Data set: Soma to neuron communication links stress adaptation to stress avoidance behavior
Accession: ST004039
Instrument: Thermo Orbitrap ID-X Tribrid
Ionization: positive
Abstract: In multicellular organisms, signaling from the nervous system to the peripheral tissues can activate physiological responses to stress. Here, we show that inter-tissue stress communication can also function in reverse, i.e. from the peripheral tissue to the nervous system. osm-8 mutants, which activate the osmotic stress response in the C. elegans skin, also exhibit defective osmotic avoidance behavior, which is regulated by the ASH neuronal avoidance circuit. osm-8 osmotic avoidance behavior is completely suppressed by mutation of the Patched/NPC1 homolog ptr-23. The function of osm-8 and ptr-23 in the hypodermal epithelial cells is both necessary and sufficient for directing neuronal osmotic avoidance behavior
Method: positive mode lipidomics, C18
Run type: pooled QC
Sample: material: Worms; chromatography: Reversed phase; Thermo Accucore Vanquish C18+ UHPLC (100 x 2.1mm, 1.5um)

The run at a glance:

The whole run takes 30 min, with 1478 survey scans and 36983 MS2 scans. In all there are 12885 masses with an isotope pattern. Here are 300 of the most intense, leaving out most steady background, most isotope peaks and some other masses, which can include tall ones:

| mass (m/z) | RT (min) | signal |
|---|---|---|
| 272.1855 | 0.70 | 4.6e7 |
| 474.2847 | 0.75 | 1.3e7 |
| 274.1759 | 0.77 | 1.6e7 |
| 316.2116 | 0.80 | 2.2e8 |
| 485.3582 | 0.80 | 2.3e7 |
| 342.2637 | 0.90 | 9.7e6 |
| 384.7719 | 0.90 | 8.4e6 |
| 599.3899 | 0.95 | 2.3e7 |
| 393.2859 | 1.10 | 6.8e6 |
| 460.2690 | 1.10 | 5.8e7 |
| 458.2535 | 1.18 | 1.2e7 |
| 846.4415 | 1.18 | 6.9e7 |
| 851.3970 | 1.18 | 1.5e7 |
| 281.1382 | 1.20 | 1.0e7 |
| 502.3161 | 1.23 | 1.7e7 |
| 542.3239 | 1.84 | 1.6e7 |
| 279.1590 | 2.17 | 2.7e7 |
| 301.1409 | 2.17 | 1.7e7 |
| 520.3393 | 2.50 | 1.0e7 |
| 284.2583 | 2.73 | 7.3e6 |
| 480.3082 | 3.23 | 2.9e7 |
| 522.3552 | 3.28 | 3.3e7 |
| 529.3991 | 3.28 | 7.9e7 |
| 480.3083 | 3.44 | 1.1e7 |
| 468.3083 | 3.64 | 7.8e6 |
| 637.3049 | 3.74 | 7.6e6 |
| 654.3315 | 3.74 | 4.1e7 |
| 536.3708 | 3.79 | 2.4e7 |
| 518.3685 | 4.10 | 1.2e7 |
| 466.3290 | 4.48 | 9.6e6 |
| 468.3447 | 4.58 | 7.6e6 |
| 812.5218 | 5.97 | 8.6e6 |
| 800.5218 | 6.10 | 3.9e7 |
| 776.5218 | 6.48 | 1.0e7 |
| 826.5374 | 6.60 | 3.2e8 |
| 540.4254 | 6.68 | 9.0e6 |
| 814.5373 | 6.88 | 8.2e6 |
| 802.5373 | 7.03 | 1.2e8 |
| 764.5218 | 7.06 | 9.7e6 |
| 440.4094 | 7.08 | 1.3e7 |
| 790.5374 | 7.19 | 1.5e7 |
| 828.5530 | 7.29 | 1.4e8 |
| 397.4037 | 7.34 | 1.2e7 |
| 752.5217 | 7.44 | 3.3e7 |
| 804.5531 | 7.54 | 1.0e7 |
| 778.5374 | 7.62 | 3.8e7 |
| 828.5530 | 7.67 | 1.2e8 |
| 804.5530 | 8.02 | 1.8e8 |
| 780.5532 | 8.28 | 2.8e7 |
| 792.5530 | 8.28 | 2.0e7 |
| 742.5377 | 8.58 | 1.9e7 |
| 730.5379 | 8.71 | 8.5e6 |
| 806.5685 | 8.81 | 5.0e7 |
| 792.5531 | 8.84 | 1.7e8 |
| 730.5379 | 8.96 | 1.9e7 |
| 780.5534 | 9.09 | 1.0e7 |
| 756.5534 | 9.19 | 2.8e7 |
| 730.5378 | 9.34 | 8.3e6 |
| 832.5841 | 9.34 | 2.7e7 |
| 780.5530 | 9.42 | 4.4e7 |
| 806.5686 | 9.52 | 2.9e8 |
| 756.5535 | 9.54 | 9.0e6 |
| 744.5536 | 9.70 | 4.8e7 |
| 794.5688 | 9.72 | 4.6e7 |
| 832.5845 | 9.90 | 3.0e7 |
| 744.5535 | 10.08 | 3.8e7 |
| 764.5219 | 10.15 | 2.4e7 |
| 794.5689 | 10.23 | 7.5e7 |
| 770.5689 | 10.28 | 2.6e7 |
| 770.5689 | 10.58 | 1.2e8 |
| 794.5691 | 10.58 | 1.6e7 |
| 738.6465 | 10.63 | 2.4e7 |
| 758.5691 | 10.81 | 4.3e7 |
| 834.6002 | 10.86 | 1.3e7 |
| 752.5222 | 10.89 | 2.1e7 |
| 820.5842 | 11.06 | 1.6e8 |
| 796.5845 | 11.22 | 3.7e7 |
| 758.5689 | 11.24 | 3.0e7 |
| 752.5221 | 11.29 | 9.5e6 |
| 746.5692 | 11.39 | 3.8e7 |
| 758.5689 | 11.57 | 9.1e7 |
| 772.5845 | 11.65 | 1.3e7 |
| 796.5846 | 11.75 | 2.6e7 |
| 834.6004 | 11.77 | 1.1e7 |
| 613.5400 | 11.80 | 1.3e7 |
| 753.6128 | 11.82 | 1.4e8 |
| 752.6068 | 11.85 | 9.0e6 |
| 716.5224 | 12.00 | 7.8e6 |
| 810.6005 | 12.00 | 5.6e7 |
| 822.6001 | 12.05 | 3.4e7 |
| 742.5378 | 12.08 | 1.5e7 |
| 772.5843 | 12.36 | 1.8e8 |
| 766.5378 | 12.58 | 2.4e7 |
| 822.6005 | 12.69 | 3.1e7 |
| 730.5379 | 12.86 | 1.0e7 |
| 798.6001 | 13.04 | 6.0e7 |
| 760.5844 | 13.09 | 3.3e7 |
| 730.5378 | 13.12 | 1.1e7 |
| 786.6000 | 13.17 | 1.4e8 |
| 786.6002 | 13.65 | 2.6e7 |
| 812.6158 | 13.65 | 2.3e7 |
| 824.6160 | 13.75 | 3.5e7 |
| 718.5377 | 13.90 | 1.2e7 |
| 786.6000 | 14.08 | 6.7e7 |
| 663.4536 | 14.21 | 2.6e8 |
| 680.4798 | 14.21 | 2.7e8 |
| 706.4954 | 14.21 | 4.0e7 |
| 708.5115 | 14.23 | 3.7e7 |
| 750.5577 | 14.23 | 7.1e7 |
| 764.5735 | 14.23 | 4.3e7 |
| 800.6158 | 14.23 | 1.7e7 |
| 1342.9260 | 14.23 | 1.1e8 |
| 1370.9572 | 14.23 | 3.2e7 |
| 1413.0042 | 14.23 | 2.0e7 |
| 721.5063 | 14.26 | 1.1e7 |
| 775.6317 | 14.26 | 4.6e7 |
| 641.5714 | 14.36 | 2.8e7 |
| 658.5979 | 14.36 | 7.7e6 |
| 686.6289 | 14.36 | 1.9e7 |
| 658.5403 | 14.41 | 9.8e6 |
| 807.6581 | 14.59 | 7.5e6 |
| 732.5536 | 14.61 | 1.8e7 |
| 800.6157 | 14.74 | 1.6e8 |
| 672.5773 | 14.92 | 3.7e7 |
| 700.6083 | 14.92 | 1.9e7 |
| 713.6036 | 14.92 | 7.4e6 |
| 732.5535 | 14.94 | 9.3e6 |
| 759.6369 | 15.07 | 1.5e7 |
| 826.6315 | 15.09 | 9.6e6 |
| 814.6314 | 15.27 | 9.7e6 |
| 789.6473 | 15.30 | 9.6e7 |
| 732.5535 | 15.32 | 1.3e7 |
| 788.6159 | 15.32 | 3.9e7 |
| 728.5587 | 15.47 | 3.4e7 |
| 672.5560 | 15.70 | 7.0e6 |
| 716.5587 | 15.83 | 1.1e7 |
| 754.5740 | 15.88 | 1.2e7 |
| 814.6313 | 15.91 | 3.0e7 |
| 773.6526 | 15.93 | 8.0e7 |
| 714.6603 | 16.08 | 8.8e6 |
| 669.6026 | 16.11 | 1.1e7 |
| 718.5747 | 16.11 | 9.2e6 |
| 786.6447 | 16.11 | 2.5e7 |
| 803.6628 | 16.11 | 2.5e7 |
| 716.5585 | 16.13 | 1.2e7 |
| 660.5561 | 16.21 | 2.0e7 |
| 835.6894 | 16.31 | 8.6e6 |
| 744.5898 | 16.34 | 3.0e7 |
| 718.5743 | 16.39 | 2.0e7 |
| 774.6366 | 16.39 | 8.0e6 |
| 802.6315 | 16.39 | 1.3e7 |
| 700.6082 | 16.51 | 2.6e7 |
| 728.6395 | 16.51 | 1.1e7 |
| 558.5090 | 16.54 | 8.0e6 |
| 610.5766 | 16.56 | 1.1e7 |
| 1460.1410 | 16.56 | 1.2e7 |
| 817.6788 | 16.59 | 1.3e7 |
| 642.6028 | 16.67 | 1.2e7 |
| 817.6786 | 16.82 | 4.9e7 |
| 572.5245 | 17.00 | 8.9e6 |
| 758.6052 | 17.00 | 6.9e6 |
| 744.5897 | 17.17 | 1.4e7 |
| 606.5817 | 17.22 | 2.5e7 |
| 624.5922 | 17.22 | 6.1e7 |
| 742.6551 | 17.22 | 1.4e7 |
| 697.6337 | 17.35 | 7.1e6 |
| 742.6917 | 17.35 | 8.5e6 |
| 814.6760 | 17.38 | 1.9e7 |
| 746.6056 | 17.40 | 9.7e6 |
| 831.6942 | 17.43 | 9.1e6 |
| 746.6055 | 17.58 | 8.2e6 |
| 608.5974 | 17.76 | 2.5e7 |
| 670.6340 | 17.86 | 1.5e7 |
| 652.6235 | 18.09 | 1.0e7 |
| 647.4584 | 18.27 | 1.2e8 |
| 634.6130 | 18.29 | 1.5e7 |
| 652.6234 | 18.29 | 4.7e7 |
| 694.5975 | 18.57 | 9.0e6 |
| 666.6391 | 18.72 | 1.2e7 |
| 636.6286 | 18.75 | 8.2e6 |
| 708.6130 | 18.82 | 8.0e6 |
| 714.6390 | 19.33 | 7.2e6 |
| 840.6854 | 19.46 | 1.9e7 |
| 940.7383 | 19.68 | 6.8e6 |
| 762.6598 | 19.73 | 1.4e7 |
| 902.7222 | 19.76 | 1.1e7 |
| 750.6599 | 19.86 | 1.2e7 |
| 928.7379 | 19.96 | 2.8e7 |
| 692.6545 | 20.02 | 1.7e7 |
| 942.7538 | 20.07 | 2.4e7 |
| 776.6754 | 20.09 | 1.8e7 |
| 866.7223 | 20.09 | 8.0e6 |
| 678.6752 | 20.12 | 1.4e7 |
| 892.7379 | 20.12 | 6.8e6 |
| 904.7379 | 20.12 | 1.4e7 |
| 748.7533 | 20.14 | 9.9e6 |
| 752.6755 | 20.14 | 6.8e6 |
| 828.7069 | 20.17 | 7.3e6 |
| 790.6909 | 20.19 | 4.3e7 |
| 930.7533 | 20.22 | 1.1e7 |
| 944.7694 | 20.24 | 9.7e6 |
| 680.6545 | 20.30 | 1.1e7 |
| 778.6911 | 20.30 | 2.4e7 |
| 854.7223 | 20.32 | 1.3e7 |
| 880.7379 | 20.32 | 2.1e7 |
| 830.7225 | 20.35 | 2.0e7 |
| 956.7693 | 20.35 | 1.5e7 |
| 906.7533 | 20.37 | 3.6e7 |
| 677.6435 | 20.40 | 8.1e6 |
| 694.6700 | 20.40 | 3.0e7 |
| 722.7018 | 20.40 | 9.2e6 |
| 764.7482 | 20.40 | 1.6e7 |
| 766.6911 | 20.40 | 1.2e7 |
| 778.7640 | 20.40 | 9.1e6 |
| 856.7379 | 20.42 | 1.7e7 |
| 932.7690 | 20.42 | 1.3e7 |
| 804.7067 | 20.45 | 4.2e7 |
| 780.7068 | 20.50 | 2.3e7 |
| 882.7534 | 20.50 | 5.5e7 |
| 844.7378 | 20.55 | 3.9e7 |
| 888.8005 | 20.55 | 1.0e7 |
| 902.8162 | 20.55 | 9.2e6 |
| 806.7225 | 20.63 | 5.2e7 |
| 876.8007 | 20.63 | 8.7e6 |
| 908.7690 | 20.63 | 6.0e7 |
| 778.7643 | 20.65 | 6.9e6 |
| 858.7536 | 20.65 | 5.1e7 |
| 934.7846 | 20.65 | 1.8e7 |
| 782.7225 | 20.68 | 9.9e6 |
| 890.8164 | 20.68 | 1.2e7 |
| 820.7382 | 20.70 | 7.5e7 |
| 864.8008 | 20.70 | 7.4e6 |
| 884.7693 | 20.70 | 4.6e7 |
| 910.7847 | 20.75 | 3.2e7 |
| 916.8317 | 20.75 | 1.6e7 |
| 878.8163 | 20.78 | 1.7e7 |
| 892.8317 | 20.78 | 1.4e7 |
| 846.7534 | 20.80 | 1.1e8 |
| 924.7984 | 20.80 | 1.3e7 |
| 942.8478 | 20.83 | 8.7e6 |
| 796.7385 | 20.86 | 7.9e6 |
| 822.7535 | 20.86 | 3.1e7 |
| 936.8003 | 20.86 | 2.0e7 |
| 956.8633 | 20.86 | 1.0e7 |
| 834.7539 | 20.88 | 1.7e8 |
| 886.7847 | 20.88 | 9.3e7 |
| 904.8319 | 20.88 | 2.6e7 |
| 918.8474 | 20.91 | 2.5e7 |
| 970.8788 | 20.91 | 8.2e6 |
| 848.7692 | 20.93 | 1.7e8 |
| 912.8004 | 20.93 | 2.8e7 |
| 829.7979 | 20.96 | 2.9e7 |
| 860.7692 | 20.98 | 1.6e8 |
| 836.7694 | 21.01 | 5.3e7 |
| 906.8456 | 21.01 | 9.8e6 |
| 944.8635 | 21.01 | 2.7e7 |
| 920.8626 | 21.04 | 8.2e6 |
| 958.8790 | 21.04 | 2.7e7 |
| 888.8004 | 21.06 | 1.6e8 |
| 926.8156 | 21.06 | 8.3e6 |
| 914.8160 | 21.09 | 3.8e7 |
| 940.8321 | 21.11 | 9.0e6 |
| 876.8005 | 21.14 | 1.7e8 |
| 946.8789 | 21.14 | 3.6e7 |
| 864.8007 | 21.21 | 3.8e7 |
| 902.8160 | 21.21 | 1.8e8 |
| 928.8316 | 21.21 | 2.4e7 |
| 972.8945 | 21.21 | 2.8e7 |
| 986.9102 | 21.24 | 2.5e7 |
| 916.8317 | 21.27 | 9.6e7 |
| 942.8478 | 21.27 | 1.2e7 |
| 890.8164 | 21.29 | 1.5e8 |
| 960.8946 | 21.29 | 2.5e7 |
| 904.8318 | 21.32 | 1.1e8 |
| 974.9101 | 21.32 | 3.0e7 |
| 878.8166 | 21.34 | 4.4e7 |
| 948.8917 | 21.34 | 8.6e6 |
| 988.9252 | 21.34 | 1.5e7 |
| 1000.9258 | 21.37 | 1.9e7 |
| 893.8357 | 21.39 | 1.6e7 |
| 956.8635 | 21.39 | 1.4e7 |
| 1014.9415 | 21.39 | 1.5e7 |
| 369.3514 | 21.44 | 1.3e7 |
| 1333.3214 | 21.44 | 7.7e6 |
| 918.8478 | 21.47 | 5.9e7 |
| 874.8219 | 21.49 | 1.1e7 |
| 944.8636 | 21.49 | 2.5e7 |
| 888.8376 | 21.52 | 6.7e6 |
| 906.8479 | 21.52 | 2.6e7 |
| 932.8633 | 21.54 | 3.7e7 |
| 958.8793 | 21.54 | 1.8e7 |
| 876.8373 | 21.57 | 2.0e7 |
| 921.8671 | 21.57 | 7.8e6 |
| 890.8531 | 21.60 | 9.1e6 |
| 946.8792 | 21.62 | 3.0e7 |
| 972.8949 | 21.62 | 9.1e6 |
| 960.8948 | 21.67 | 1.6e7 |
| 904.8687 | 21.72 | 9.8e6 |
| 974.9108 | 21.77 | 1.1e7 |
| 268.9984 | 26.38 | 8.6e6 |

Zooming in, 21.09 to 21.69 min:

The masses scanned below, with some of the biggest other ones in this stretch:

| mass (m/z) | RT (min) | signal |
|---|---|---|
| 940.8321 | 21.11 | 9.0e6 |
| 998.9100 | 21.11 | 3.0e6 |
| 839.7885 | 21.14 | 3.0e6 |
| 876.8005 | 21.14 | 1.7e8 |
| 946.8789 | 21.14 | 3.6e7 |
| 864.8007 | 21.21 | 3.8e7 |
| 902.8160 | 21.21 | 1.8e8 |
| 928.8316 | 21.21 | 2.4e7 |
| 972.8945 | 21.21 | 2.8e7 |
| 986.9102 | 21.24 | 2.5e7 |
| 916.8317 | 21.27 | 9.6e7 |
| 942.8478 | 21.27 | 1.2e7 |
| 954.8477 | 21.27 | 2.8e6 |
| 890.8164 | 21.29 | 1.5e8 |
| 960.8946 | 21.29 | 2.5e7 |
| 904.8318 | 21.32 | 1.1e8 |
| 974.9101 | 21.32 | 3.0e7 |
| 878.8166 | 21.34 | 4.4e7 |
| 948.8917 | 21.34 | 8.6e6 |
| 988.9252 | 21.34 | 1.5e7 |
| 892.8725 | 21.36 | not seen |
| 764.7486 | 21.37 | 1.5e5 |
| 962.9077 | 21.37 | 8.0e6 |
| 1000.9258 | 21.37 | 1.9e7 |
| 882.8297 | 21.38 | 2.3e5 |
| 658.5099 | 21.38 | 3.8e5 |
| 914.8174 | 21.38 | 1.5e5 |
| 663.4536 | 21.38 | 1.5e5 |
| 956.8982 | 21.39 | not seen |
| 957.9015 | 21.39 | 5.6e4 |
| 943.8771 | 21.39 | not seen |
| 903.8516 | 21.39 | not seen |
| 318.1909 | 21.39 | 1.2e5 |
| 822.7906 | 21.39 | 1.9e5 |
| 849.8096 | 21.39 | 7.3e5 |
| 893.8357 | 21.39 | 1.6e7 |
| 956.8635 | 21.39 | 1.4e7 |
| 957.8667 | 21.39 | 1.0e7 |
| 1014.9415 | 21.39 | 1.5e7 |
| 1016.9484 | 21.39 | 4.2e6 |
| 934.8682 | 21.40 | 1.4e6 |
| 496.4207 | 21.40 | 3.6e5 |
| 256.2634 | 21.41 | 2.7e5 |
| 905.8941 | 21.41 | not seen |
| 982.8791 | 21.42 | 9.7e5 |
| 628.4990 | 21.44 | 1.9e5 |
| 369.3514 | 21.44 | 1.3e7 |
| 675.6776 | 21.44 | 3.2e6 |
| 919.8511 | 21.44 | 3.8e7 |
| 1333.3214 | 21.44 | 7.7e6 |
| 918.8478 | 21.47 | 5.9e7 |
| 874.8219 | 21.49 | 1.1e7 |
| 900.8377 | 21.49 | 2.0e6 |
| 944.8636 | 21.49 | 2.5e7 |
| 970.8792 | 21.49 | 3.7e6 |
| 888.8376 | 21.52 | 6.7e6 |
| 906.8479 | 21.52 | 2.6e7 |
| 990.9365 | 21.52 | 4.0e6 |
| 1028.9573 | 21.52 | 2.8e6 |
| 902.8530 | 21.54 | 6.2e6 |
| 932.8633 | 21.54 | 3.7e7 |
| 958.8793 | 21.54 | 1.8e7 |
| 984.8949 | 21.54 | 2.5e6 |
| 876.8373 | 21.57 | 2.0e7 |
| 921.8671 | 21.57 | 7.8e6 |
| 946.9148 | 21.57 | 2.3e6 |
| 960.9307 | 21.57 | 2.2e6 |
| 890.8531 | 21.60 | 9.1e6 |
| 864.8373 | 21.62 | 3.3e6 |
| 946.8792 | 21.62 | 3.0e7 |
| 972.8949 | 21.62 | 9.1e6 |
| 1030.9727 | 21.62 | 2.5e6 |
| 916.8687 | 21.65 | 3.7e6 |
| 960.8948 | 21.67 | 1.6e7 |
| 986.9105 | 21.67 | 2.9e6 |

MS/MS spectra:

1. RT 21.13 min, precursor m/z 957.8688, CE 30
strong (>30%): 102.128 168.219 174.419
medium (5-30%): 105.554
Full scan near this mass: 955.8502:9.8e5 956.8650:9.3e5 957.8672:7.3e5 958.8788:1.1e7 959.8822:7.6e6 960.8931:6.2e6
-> Best ion formula, uncertain: C61H114NO6+. What was isolated is the M+1 isotope of that ion.

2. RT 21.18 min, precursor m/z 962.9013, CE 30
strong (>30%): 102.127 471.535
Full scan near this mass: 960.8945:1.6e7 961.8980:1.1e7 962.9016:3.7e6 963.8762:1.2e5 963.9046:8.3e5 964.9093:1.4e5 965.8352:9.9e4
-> Best ion formula, uncertain: C61H118NO6+. What was isolated is the M+2 isotope of that ion.

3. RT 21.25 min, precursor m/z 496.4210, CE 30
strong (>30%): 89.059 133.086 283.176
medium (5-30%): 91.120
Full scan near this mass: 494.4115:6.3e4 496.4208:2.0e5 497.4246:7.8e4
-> C26H58NO7+; most likely C26H54O7 as [M+NH4]+. No structure assigned.
Annotated peaks: 283.176 C12H27O7+

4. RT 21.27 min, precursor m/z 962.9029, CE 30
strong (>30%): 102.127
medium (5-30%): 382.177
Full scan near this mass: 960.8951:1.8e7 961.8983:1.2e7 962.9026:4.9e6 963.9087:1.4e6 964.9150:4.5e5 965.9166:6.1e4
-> Best ion formula, uncertain: C61H118NO6+. What was isolated is the M+2 isotope of that ion.

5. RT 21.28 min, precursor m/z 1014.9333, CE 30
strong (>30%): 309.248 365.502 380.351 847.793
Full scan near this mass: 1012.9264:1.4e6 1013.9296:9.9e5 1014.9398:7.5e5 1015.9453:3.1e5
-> Best ion formula, uncertain: C65H122NO6+. What was isolated is the M+2 isotope of that ion.

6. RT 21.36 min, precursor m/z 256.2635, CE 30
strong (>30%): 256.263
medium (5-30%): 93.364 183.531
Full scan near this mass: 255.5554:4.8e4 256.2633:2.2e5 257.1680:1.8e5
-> Best ion formula, uncertain: C16H34NO+. May be an in-source fragment.

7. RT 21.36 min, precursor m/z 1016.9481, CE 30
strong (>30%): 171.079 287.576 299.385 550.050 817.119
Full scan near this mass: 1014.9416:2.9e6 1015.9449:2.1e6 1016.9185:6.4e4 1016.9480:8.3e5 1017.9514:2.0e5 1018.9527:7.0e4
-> Best ion formula, uncertain: C65H124NO6+. What was isolated is the M+2 isotope of that ion.

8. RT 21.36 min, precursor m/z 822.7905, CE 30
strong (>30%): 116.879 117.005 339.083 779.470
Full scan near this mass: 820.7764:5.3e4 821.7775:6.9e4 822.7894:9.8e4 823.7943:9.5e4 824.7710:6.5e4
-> Best ion formula, uncertain: C52H104NO5+. A better scan would help confirm this.

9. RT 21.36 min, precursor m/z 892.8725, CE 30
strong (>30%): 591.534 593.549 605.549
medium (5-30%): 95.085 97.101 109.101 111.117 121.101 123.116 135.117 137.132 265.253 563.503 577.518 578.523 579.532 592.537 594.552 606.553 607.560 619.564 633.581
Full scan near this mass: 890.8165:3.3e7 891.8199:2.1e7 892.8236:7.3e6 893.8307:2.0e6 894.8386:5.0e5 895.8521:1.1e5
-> Fragments with one fitting formula: 137.132 C10H17+, 135.117 C10H15+, 123.116 C9H15+, 121.101 C9H13+, 111.117 C8H15+, 109.101 C8H13+, 97.101 C7H13+, 95.085 C7H11+.

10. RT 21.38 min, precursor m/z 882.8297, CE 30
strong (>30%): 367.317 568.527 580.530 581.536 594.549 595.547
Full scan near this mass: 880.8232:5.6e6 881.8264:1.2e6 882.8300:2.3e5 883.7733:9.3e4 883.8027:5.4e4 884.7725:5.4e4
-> Best ion formula, uncertain: C58H108NO4+. Another ion of the same compound would help confirm this.

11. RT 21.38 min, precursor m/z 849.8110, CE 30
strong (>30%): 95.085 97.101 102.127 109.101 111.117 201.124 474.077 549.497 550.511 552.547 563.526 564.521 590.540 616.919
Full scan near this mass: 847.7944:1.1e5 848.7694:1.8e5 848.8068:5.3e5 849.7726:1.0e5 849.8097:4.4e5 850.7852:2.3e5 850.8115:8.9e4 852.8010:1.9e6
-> Best ion formula, uncertain: C54H106NO5+. What was isolated is the M+1 isotope of that ion.

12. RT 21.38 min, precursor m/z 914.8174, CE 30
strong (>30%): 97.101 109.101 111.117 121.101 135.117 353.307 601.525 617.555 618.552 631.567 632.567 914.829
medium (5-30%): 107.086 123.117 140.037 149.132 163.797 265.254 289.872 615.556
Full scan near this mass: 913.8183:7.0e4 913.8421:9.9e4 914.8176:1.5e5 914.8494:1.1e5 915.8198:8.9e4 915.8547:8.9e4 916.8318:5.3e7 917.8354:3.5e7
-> The ion is C58H108NO6+.
Annotated peaks: 97.101 C7H13+; 107.086 C8H11+; 109.101 C8H13+; 111.117 C8H15+; 121.101 C9H13+; 123.117 C9H15+; 135.117 C10H15+; 149.132 C11H17+; 353.307 C25H39N+•; 615.556 C37H75O6+

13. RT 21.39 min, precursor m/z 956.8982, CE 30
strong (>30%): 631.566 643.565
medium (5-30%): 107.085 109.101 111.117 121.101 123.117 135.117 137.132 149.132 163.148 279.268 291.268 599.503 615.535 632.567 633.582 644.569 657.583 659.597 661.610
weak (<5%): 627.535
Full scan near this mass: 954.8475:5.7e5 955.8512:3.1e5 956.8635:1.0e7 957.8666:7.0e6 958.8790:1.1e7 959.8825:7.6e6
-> Best ion formula, uncertain: C62H118NO5+. Another ion of the same compound would help confirm this.
Annotated peaks: 107.085 C8H11+; 109.101 C8H13+; 111.117 C8H15+; 121.101 C9H13+; 123.117 C9H15+; 135.117 C10H15+; 137.132 C10H17+; 149.132 C11H17+; 163.148 C12H19+; 279.268 C19H35O+; 291.268 C20H35O+; 615.535 C40H71O4+; 631.566 C41H75O4+; 633.582 C41H77O4+; 643.565 C42H75O4+; 659.597 C43H79O4+; 661.610 C43H81O4+

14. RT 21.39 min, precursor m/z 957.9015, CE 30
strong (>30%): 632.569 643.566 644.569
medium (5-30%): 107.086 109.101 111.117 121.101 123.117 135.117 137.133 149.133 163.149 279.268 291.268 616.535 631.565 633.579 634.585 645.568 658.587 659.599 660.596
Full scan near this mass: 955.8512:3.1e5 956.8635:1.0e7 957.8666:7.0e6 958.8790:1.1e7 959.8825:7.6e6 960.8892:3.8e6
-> Fragments with one fitting formula: 149.133 C11H17+, 135.117 C10H15+, 123.117 C9H15+, 121.101 C9H13+, 111.117 C8H15+, 109.101 C8H13+, 107.086 C8H11+. The spectrum may be mixed.

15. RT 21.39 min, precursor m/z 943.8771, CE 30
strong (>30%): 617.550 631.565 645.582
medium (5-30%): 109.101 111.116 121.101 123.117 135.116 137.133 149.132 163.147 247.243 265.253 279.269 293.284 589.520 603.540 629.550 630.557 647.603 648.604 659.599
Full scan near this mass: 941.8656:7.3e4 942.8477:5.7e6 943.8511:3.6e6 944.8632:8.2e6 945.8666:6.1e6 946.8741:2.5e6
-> Fragments with one fitting formula: 163.147 C12H19+, 149.132 C11H17+, 135.116 C10H15+, 123.117 C9H15+, 121.101 C9H13+, 111.116 C8H15+, 109.101 C8H13+.

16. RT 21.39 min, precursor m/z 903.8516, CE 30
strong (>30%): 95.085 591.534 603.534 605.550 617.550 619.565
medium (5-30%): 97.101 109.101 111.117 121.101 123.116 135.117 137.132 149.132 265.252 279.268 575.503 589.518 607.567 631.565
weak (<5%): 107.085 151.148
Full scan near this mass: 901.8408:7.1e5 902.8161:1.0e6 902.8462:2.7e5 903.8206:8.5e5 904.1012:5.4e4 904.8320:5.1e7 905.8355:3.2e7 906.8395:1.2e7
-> Fragments with one fitting formula: 149.132 C11H17+, 137.132 C10H17+, 135.117 C10H15+, 123.116 C9H15+, 121.101 C9H13+, 111.117 C8H15+, 109.101 C8H13+, 97.101 C7H13+, 95.085 C7H11+.

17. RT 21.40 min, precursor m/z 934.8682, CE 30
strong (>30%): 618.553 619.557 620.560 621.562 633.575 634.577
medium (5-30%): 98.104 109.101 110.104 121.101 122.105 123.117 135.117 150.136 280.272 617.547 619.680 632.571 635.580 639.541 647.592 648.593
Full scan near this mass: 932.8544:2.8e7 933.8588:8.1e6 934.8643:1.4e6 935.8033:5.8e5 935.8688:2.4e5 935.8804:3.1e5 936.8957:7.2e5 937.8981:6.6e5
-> The ion is C59H114NO6+. What was isolated is the M+2 isotope of that ion.

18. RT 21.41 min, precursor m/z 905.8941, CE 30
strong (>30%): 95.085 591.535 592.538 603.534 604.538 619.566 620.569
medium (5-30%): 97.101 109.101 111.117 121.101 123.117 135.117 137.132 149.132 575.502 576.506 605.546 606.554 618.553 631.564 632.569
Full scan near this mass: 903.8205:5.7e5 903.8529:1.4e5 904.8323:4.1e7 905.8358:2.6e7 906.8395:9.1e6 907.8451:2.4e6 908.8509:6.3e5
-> Fragments with one fitting formula: 149.132 C11H17+, 137.132 C10H17+, 135.117 C10H15+, 123.117 C9H15+, 121.101 C9H13+, 111.117 C8H15+, 109.101 C8H13+, 97.101 C7H13+, 95.085 C7H11+.

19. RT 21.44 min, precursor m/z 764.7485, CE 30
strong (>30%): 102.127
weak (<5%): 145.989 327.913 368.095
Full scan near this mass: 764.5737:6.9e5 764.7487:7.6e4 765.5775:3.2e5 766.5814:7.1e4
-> Best ion formula, uncertain: C49H98NO4+. The spectrum may be mixed.

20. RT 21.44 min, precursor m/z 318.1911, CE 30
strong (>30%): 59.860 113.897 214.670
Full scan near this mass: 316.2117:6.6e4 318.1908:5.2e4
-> Best ion formula, uncertain: C15H28NO6+. May be an in-source fragment. Much of the strong signal is not assigned to this ion.

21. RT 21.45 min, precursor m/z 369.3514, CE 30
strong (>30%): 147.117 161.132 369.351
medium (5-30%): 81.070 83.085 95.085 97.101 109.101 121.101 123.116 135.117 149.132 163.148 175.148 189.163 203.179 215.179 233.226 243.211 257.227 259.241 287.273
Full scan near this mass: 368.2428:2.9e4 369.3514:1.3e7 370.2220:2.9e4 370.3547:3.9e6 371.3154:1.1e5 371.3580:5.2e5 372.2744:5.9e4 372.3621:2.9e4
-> The ion is C27H45+.
Annotated peaks: 81.070 C6H9+; 83.085 C6H11+; 95.085 C7H11+; 97.101 C7H13+; 109.101 C8H13+; 121.101 C9H13+; 123.116 C9H15+; 135.117 C10H15+; 147.117 C11H15+; 149.132 C11H17+; 161.132 C12H17+; 163.148 C12H19+; 175.148 C13H19+ loss of C14H26; 189.163 C14H21+ loss of C13H24; 203.179 C15H23+ loss of C12H22; 215.179 C16H23+ loss of C11H22; 233.226 C17H29+ loss of C10H16; 243.211 C18H27+ loss of C9H18; 257.227 C19H29+ loss of C8H16; 259.241 C19H31+ loss of C8H14; 287.273 C21H35+ loss of C6H10; 369.351 C27H45+ precursor

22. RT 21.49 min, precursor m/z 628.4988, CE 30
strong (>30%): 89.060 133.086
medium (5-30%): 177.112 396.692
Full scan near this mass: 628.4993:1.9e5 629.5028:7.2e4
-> [M+NH4]+ of C32H66O10; a weak lead is CCCCCCCCCCCCCCOCCOCCOCCOCCOCCOCCOCCOCCOCCO or something close to it.
Annotated peaks: 89.060 C4H9O2+; 133.086 C6H13O3+; 177.112 C8H17O4+

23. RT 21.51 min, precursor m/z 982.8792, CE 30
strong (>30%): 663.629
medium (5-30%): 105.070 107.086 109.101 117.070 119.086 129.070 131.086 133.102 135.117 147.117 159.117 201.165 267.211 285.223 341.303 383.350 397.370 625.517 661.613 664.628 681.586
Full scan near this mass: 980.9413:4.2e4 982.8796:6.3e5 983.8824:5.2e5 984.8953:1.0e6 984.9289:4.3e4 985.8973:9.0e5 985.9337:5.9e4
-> The ion is C63H116NO6+. Likely class: Glycerolipids.
Annotated peaks: 105.070 C8H9+; 107.086 C8H11+; 109.101 C8H13+; 117.070 C9H9+; 119.086 C9H11+; 129.070 C10H9+; 131.086 C10H11+; 133.102 C10H13+; 135.117 C10H15+; 147.117 C11H15+; 159.117 C12H15+; 267.211 C20H27+; 397.370 C28H47N+•; 625.517 C41H69O4+; 661.613 C43H81O4+; 663.629 C46H81NO+•

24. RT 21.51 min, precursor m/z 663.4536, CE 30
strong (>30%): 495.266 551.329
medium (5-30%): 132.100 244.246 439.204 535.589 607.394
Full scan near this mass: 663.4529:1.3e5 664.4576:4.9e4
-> Likely Tris(2,4-di-tert-butylphenyl)phosphate, CC(C)(C)c1ccc(OP(=O)(Oc2ccc(C(C)(C)C)cc2C(C)(C)C)Oc2ccc(C(C)(C)C)cc2C(C)(C)C)c(C(C)(C)C)c1 (C42H63O4P, [M+H]+).
Ranked candidates for C42H63O4P [M+H]+: Tris(2,4-di-tert-butylphenyl)phosphate, CC(C)(C)c1ccc(OP(=O)(Oc2ccc(C(C)(C)C)cc2C(C)(C)C)Oc2ccc(C(C)(C)C)cc2C(C)(C)C)c(C(C)(C)C)c1 (0.80); tris(3,5-ditert-butylphenyl) phosphate, CC(C)(C)c1cc(OP(=O)(Oc2cc(C(C)(C)C)cc(C(C)(C)C)c2)Oc2cc(C(C)(C)C)cc(C(C)(C)C)c2)cc(C(C)(C)C)c1 (0.04); not listed (0.16)
Annotated peaks: 495.266 C30H40O4P+ loss of C12H24; 551.329 C34H48O4P+ loss of C8H16

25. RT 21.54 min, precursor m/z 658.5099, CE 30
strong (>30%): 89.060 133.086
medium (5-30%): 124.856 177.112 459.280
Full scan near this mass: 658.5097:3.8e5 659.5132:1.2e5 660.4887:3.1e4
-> C33H72NO11+; most likely C33H68O11 as [M+NH4]+. No structure assigned.
Ranked candidates for C33H68O11 [M+NH4]+: C13-Alcohol-10-ethoxylate, CCCCCCCCCCCCCOCCOCCOCCOCCOCCOCCOCCOCCOCCOCCO (0.23); CCCCCCCCCCCC(C)OCCOCCOCCOCCOCCOCCOCCOCCOCCOCCO (0.20); CC(C)CCCCCCCCCCOCCOCCOCCOCCOCCOCCOCCOCCOCCOCCO (0.05); not listed (0.52)
Annotated peaks: 89.060 C4H9O2+; 133.086 C6H13O3+; 177.112 C8H17O4+; 459.280 C20H43O11+ loss of C13H29N

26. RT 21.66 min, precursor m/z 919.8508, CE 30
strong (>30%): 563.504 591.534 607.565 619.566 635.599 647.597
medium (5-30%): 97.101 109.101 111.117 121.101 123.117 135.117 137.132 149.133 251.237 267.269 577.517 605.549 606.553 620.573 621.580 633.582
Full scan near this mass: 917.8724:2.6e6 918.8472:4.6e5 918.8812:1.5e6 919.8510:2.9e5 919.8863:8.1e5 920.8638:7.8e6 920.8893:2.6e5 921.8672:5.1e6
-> Best ion formula, uncertain: C58H112NO6+. The spectrum may be mixed.

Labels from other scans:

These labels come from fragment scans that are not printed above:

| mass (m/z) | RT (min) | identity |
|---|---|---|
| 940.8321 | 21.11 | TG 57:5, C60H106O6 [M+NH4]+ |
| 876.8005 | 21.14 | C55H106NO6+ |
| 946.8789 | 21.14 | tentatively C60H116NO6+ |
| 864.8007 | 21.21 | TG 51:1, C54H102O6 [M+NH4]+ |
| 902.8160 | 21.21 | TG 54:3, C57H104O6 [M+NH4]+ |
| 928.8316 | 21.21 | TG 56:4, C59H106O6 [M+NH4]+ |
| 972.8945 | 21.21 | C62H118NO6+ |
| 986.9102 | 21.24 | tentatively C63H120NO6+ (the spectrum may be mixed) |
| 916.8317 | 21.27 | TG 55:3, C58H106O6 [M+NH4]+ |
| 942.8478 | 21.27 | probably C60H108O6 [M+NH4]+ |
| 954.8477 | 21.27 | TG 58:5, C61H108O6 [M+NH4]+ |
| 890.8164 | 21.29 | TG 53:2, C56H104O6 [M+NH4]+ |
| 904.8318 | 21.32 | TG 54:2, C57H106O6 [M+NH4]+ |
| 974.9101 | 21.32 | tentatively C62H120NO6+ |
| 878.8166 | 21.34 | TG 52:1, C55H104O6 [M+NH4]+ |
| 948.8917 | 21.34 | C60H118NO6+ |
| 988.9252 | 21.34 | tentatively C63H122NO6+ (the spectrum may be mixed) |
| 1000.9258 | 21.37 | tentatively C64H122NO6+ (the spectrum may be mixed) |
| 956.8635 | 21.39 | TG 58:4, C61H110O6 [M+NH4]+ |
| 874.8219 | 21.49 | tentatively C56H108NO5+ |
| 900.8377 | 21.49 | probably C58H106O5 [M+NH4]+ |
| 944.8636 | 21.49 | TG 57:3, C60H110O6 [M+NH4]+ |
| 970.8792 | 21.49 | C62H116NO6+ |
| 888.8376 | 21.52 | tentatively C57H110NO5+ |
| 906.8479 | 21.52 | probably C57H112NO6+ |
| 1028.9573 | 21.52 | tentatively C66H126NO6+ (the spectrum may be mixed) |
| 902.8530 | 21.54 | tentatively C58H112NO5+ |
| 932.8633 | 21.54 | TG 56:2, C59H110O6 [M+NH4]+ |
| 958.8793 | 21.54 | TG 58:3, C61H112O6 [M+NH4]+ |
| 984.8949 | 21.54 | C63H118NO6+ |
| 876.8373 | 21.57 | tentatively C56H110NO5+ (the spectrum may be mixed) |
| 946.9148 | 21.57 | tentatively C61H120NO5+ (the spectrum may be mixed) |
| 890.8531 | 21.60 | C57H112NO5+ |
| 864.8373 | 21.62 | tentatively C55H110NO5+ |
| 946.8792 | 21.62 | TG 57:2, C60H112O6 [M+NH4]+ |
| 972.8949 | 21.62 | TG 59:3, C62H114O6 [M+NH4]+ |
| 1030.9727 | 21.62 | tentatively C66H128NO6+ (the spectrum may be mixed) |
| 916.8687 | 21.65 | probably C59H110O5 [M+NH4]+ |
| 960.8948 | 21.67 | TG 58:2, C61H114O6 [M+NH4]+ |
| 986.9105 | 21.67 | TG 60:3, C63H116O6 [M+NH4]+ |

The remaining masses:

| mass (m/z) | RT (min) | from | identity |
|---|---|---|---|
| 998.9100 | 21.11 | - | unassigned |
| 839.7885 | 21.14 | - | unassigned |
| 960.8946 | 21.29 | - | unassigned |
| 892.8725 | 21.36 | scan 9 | unassigned |
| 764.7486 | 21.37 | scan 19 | tentatively C49H98NO4+ (the spectrum may be mixed) |
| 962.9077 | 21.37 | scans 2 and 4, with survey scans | probably an isotope peak of 960.8946 |
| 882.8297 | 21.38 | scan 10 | tentatively C58H108NO4+ |
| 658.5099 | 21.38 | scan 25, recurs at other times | probably C33H68O11 [M+NH4]+ (perhaps background, or a peak's tail) |
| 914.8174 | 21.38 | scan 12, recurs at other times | C58H108NO6+ (perhaps background, or a peak's tail) |
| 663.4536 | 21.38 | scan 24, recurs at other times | likely Tris(2,4-di-tert-butylphenyl)phosphate, C42H63O4P [M+H]+, usually a lab contaminant (perhaps background, or a peak's tail) |
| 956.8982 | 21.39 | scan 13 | tentatively C62H118NO5+ (not in the survey scan, so doubtful) |
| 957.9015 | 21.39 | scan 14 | unassigned |
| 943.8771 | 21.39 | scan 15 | unassigned |
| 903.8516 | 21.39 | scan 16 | unassigned |
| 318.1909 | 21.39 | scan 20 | tentatively C15H28NO6+ (the spectrum may be mixed) |
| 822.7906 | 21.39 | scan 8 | tentatively C52H104NO5+ |
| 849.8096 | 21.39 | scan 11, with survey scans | probably an isotope peak of 848.8063 |
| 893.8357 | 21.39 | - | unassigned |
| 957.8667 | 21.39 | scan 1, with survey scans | probably an isotope peak of 956.8635 |
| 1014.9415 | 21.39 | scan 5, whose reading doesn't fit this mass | unassigned |
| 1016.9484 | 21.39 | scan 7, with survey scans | probably an isotope peak of 1014.9415 |
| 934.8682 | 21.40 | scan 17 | perhaps an isotope peak of C59H114NO6+ |
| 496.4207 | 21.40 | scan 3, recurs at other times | probably C26H54O7 [M+NH4]+ (perhaps background, or a peak's tail) |
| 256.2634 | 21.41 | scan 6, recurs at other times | tentatively C16H34NO+ (perhaps background, or a peak's tail) |
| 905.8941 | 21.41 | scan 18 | unassigned |
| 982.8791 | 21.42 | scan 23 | C63H116NO6+ |
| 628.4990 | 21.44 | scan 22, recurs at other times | tentatively CCCCCCCCCCCCCCOCCOCCOCCOCCOCCOCCOCCOCCOCCO or an isomer, C32H66O10 [M+NH4]+, usually a lab contaminant (perhaps background, or a peak's tail) |
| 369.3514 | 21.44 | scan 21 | C27H45+ |
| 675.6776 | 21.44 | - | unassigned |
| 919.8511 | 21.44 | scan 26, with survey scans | probably an isotope peak of 918.8478 |
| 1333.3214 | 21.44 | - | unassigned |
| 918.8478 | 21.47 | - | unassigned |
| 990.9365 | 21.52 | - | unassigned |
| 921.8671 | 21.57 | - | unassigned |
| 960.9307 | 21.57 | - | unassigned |